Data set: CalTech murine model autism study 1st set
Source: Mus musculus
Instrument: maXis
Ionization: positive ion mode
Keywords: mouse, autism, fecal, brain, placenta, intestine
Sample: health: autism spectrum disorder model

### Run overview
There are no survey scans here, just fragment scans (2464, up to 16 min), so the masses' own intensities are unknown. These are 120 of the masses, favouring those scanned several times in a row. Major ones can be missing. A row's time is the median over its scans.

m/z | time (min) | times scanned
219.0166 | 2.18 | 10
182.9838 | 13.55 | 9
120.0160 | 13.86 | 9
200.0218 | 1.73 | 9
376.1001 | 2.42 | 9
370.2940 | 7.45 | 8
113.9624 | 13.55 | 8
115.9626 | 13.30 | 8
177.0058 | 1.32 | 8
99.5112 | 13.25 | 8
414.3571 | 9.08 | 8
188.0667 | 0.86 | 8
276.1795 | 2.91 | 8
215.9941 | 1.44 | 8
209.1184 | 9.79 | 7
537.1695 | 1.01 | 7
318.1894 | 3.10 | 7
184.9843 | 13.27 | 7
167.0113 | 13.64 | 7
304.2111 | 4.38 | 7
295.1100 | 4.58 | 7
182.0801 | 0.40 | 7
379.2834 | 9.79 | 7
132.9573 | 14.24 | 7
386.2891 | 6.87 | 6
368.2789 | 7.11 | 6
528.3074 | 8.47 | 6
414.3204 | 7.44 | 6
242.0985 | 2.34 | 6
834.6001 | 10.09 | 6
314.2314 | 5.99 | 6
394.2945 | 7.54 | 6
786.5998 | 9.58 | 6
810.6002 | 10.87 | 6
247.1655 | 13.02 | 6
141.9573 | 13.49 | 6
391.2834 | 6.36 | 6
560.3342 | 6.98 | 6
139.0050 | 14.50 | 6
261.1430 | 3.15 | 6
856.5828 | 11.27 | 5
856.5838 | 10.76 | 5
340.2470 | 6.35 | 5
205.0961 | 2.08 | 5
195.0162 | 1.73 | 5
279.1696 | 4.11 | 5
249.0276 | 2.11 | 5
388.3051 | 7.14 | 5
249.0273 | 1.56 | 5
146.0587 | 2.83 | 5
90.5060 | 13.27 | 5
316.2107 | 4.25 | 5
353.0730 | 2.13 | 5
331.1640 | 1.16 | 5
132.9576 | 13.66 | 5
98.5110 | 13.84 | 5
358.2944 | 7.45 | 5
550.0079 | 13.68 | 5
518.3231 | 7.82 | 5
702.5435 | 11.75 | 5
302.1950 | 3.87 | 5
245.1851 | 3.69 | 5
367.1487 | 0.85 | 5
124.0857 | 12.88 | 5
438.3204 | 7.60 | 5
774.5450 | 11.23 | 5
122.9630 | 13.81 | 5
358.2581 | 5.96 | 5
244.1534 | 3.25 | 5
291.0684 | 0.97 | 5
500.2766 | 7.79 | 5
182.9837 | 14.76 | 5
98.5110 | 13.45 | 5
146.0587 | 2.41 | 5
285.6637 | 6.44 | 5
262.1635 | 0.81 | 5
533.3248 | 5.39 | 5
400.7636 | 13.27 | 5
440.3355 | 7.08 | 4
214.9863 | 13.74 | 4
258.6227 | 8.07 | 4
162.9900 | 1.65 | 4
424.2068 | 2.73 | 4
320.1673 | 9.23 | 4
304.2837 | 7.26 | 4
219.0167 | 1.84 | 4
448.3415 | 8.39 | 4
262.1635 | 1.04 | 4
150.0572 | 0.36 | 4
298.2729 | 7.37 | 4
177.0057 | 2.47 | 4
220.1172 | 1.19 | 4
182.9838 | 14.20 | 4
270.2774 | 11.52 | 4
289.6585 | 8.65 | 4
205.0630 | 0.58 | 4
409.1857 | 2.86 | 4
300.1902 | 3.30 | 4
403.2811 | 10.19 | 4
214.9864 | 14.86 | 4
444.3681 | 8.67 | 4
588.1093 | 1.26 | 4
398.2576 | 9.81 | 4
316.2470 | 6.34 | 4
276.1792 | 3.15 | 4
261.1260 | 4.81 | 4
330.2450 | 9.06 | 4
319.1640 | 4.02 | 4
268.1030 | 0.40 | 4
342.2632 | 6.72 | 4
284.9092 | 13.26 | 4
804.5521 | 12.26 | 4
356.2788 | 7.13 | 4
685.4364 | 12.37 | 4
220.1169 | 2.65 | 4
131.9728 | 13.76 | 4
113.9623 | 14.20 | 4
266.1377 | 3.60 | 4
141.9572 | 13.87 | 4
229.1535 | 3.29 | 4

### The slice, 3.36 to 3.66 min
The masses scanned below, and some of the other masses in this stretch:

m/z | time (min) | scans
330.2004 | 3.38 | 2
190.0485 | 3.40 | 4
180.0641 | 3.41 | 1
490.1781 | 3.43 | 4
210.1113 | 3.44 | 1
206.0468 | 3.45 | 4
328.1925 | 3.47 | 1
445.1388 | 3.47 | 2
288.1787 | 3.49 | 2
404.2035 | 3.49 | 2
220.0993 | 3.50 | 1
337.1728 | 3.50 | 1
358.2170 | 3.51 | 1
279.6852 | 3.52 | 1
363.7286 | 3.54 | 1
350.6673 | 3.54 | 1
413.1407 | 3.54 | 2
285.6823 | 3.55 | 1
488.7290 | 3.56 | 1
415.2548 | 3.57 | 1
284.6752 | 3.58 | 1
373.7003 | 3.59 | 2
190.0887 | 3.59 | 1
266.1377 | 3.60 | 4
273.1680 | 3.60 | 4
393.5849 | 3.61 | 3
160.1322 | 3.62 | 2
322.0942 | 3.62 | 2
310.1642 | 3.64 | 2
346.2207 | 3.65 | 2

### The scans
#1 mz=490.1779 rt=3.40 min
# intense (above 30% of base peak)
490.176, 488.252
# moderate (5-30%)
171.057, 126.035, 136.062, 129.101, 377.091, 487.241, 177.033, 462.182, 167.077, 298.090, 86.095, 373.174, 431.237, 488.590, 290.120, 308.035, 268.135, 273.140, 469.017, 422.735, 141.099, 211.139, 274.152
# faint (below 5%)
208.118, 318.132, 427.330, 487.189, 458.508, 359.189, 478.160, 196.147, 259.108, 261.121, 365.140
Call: Mass differences fit CO to 462.182. Fragments with one fitting formula: 86.095 C5H12N+.

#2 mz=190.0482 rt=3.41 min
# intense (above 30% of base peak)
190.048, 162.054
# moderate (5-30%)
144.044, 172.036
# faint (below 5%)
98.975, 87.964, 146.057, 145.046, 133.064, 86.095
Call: Ion C10H8NO3+, likely [M+H]+ of C10H7NO3; structure open. A better scan would help confirm this. Estimated probability 0.85.
Fragment ions:
- 144.044: C9H6NO+
- 162.054: C9H8NO2+
- 190.048: C10H8NO3+ (precursor)
Structure candidates for C10H7NO3 [M+H]+, most likely first:
- Kynurenic acid, O=C(O)c1cc(=O)c2ccccc2[nH]1 0.30
- 8-hydroxy-2-quinolinecarboxylic acid, O=C(O)c1ccc2cccc(O)c2n1 0.08
- other 0.62

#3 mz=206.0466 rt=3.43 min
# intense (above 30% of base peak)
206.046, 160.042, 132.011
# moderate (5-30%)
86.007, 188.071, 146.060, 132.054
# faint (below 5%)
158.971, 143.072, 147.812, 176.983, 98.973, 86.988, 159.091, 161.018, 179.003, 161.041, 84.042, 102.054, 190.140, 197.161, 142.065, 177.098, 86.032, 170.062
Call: Ion C7H12NO4S+, likely [M+H]+ of C7H11NO4S; structure open. Estimated probability 0.90. Class: Carboxylic acids and derivatives.
Fragment ions:
- 86.988: C3H3OS+
- 98.973: H3O4S+
- 102.054: C4H8NO2+
- 132.011: C4H6NO2S+
- 160.042: C6H10NO2S+
- 206.046: C7H12NO4S+ (precursor)
Structure candidates for C7H11NO4S [M+H]+, most likely first:
- 2-ethoxycarbonyl-1,3-thiazolidine-4-carboxylic acid, CCOC(=O)C1NC(C(=O)O)CS1 0.18
- CC(C(=O)O)C1NC(C(=O)O)CS1 (in silico) 0.09
- other 0.73

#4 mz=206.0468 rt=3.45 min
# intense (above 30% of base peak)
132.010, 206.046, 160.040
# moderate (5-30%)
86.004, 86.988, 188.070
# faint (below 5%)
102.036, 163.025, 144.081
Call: Ion C7H12NO4S+, likely [M+H]+ of C7H11NO4S; structure open. Estimated probability 0.91. Class: Carboxylic acids and derivatives.
Fragment ions:
- 86.004: C3H4NS+
- 86.988: C3H3OS+
- 102.036: C4H8NS+
- 132.010: C4H6NO2S+
- 160.040: C6H10NO2S+
- 206.046: C7H12NO4S+ (precursor)
Structure candidates for C7H11NO4S [M+H]+, most likely first:
- 2-ethoxycarbonyl-1,3-thiazolidine-4-carboxylic acid, CCOC(=O)C1NC(C(=O)O)CS1 0.18
- CC(C(=O)O)C1NC(C(=O)O)CS1 (in silico) 0.09
- other 0.73

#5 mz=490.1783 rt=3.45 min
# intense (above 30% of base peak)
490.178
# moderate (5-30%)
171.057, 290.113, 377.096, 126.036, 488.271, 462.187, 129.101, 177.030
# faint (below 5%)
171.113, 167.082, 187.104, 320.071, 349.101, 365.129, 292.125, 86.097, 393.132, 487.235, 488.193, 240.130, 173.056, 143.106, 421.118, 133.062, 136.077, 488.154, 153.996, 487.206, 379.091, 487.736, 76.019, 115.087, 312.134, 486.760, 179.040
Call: Fragments with one fitting formula: 115.087 C5H11N2O+, 86.097 C5H12N+.

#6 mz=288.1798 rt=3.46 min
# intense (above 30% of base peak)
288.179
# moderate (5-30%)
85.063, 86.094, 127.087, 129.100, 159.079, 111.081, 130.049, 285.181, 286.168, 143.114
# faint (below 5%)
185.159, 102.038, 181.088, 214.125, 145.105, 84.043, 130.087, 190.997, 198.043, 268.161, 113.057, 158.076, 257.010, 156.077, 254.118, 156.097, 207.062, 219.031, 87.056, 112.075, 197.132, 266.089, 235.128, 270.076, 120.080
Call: Fragments with one fitting formula: 130.049 C5H8NO3+, 127.087 C6H11N2O+, 111.081 C7H11O+, 87.056 C3H7N2O+.

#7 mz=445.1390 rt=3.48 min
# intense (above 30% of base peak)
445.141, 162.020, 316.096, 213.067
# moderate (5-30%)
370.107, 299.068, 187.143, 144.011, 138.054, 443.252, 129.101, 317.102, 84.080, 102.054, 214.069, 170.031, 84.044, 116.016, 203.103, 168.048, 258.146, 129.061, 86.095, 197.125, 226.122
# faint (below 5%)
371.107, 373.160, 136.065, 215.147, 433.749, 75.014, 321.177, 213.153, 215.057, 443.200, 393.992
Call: Mass differences fit C2H5NO2 to 370.107, C5H7NO3 to 316.096. Fragments with one fitting formula: 102.054 C4H8NO2+, 84.080 C5H10N+, 84.044 C4H6NO+.

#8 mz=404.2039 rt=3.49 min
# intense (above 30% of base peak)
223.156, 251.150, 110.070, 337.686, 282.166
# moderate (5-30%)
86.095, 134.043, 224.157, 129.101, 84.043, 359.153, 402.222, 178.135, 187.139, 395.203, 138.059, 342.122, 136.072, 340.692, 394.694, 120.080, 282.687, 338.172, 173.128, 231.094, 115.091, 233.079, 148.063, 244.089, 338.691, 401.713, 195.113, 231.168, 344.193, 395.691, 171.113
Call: Fragments with one fitting formula: 120.080 C8H10N+, 86.095 C5H12N+.

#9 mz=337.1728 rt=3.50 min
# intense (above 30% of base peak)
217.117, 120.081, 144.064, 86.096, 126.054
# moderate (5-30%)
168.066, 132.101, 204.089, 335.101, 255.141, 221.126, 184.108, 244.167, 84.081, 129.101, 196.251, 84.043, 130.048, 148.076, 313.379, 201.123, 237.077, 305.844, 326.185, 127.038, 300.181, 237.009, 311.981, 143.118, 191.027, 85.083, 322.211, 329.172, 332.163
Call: Fragments with one fitting formula: 143.118 C7H15N2O+, 120.081 C8H10N+, 86.096 C5H12N+, 84.081 C5H10N+.

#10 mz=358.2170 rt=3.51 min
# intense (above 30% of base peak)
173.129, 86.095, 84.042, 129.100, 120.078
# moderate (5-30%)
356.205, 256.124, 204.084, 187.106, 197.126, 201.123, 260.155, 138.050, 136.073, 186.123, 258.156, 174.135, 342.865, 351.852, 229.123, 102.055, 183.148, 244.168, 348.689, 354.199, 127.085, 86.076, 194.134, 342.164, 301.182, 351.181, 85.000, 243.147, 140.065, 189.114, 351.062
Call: Fragments with one fitting formula: 102.055 C4H8NO2+, 86.095 C5H12N+.

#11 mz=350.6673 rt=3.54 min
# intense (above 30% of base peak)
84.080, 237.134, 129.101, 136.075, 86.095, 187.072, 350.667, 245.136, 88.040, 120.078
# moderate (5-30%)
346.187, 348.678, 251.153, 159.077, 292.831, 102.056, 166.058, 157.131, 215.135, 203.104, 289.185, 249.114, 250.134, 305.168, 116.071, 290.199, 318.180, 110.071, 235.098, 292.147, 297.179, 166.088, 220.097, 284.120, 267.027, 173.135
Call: Fragments with one fitting formula: 116.071 C5H10NO2+, 86.095 C5H12N+, 84.080 C5H10N+.

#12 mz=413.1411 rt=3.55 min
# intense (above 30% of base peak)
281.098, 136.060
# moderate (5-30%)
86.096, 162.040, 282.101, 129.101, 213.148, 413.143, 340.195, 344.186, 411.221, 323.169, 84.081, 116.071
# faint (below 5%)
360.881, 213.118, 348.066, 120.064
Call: [M+H]+ of C15H20N6O8; best candidate, uncertain: N6-Threonylcarbamoyladenosine, CC(O)C(NC(=O)Nc1ncnc2c1ncn2C1OC(CO)C(O)C1O)C(=O)O. Estimated probability 0.50. Class: Purine nucleosides.
Fragment ions:
- 84.081: C5H10N+
- 86.096: C5H12N+
- 116.071: C5H10NO2+
- 120.064: C4H10NO3+
- 129.101: C6H13N2O+
- 281.098: C10H13N6O4+
- 413.143: C15H21N6O8+ (precursor)
Structure candidates for C15H20N6O8 [M+H]+, most likely first:
- N6-Threonylcarbamoyladenosine, CC(O)C(NC(=O)Nc1ncnc2c1ncn2C1OC(CO)C(O)C1O)C(=O)O 0.50
- CC(O)C(NC(=O)N(c1ncnc2nc[nH]c12)C1OC(CO)C(O)C1O)C(=O)O 0.05
- CC(O)C(NC(=O)Nc1ncnc2nc[nH]c12)C(=O)OC1OC(CO)C(O)C1O 0.03
- other 0.42

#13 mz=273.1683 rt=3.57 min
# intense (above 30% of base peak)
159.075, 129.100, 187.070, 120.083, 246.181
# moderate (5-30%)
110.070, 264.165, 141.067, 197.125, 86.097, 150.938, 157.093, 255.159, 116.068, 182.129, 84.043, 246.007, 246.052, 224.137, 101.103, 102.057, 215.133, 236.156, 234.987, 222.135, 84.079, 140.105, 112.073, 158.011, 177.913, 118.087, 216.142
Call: Fragments with one fitting formula: 86.097 C5H12N+, 84.079 C5H10N+.

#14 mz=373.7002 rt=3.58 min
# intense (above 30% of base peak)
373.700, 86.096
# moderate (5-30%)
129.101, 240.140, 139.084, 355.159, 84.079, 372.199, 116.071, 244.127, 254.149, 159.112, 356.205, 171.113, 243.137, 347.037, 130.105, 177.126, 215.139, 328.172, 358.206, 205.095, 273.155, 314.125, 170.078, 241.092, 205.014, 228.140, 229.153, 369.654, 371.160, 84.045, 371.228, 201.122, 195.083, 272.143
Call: Fragments with one fitting formula: 116.071 C5H10NO2+, 86.096 C5H12N+, 84.045 C4H6NO+.

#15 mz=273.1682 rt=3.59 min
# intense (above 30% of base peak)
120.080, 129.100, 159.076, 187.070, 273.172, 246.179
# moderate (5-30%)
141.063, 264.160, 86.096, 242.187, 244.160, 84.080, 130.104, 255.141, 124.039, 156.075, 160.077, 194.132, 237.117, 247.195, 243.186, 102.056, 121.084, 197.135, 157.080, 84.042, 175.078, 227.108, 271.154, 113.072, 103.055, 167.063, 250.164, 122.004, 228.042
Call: Fragments with one fitting formula: 120.080 C8H10N+, 103.055 C8H7+, 86.096 C5H12N+, 84.080 C5H10N+.

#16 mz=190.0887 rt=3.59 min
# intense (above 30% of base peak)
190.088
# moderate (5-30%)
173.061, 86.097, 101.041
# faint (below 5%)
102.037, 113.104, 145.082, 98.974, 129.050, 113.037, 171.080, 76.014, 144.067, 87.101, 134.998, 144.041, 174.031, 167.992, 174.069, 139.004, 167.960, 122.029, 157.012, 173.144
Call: Ion C8H16NO2S+, likely [M+H]+ of C8H15NO2S; structure open. Estimated probability 0.90.
Fragment ions:
- 86.097: C5H12N+
- 101.041: C5H9S+
- 102.037: C4H8NS+
- 173.061: C8H13O2S+
- 190.088: C8H16NO2S+ (precursor)

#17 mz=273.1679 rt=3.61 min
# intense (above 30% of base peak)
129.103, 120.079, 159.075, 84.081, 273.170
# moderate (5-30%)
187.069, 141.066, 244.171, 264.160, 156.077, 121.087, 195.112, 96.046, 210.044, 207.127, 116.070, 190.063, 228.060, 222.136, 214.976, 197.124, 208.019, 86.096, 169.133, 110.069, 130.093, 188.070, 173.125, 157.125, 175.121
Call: Fragments with one fitting formula: 129.103 C6H13N2O+, 86.096 C5H12N+, 84.081 C5H10N+.

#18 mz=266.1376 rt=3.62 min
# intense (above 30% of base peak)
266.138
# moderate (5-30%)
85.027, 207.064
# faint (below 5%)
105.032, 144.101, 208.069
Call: The ion is C14H20NO4+. Estimated probability 1.00.
Fragment ions:
- 85.027: C4H5O2+
- 105.032: C7H5O+
- 144.101: C7H14NO2+
- 207.064: C11H11O4+
- 266.138: C14H20NO4+ (precursor)

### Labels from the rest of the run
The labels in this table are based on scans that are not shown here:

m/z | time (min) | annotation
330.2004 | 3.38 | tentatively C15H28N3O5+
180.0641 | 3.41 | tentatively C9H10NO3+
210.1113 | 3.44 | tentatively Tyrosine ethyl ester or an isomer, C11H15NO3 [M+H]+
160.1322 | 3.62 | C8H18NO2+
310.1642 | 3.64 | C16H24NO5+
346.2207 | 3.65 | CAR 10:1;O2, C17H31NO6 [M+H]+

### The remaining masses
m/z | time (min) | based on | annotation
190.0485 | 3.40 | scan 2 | probably C10H7NO3 [M+H]+
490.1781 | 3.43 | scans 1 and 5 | unknown
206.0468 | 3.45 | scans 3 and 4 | probably C7H11NO4S [M+H]+
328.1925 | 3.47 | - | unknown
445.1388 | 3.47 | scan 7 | unknown
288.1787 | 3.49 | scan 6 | unknown
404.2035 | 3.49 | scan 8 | unknown
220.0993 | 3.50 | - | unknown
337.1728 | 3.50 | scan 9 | unknown
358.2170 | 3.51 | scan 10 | unknown
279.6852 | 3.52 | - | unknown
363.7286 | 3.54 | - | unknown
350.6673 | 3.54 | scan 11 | unknown
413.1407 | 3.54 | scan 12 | tentatively N6-Threonylcarbamoyladenosine, C15H20N6O8 [M+H]+
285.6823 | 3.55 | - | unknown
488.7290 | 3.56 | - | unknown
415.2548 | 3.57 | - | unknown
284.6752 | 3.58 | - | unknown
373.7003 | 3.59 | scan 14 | unknown
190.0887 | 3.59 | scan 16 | probably C8H15NO2S [M+H]+
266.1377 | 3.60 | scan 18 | C14H20NO4+
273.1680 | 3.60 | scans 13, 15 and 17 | unknown
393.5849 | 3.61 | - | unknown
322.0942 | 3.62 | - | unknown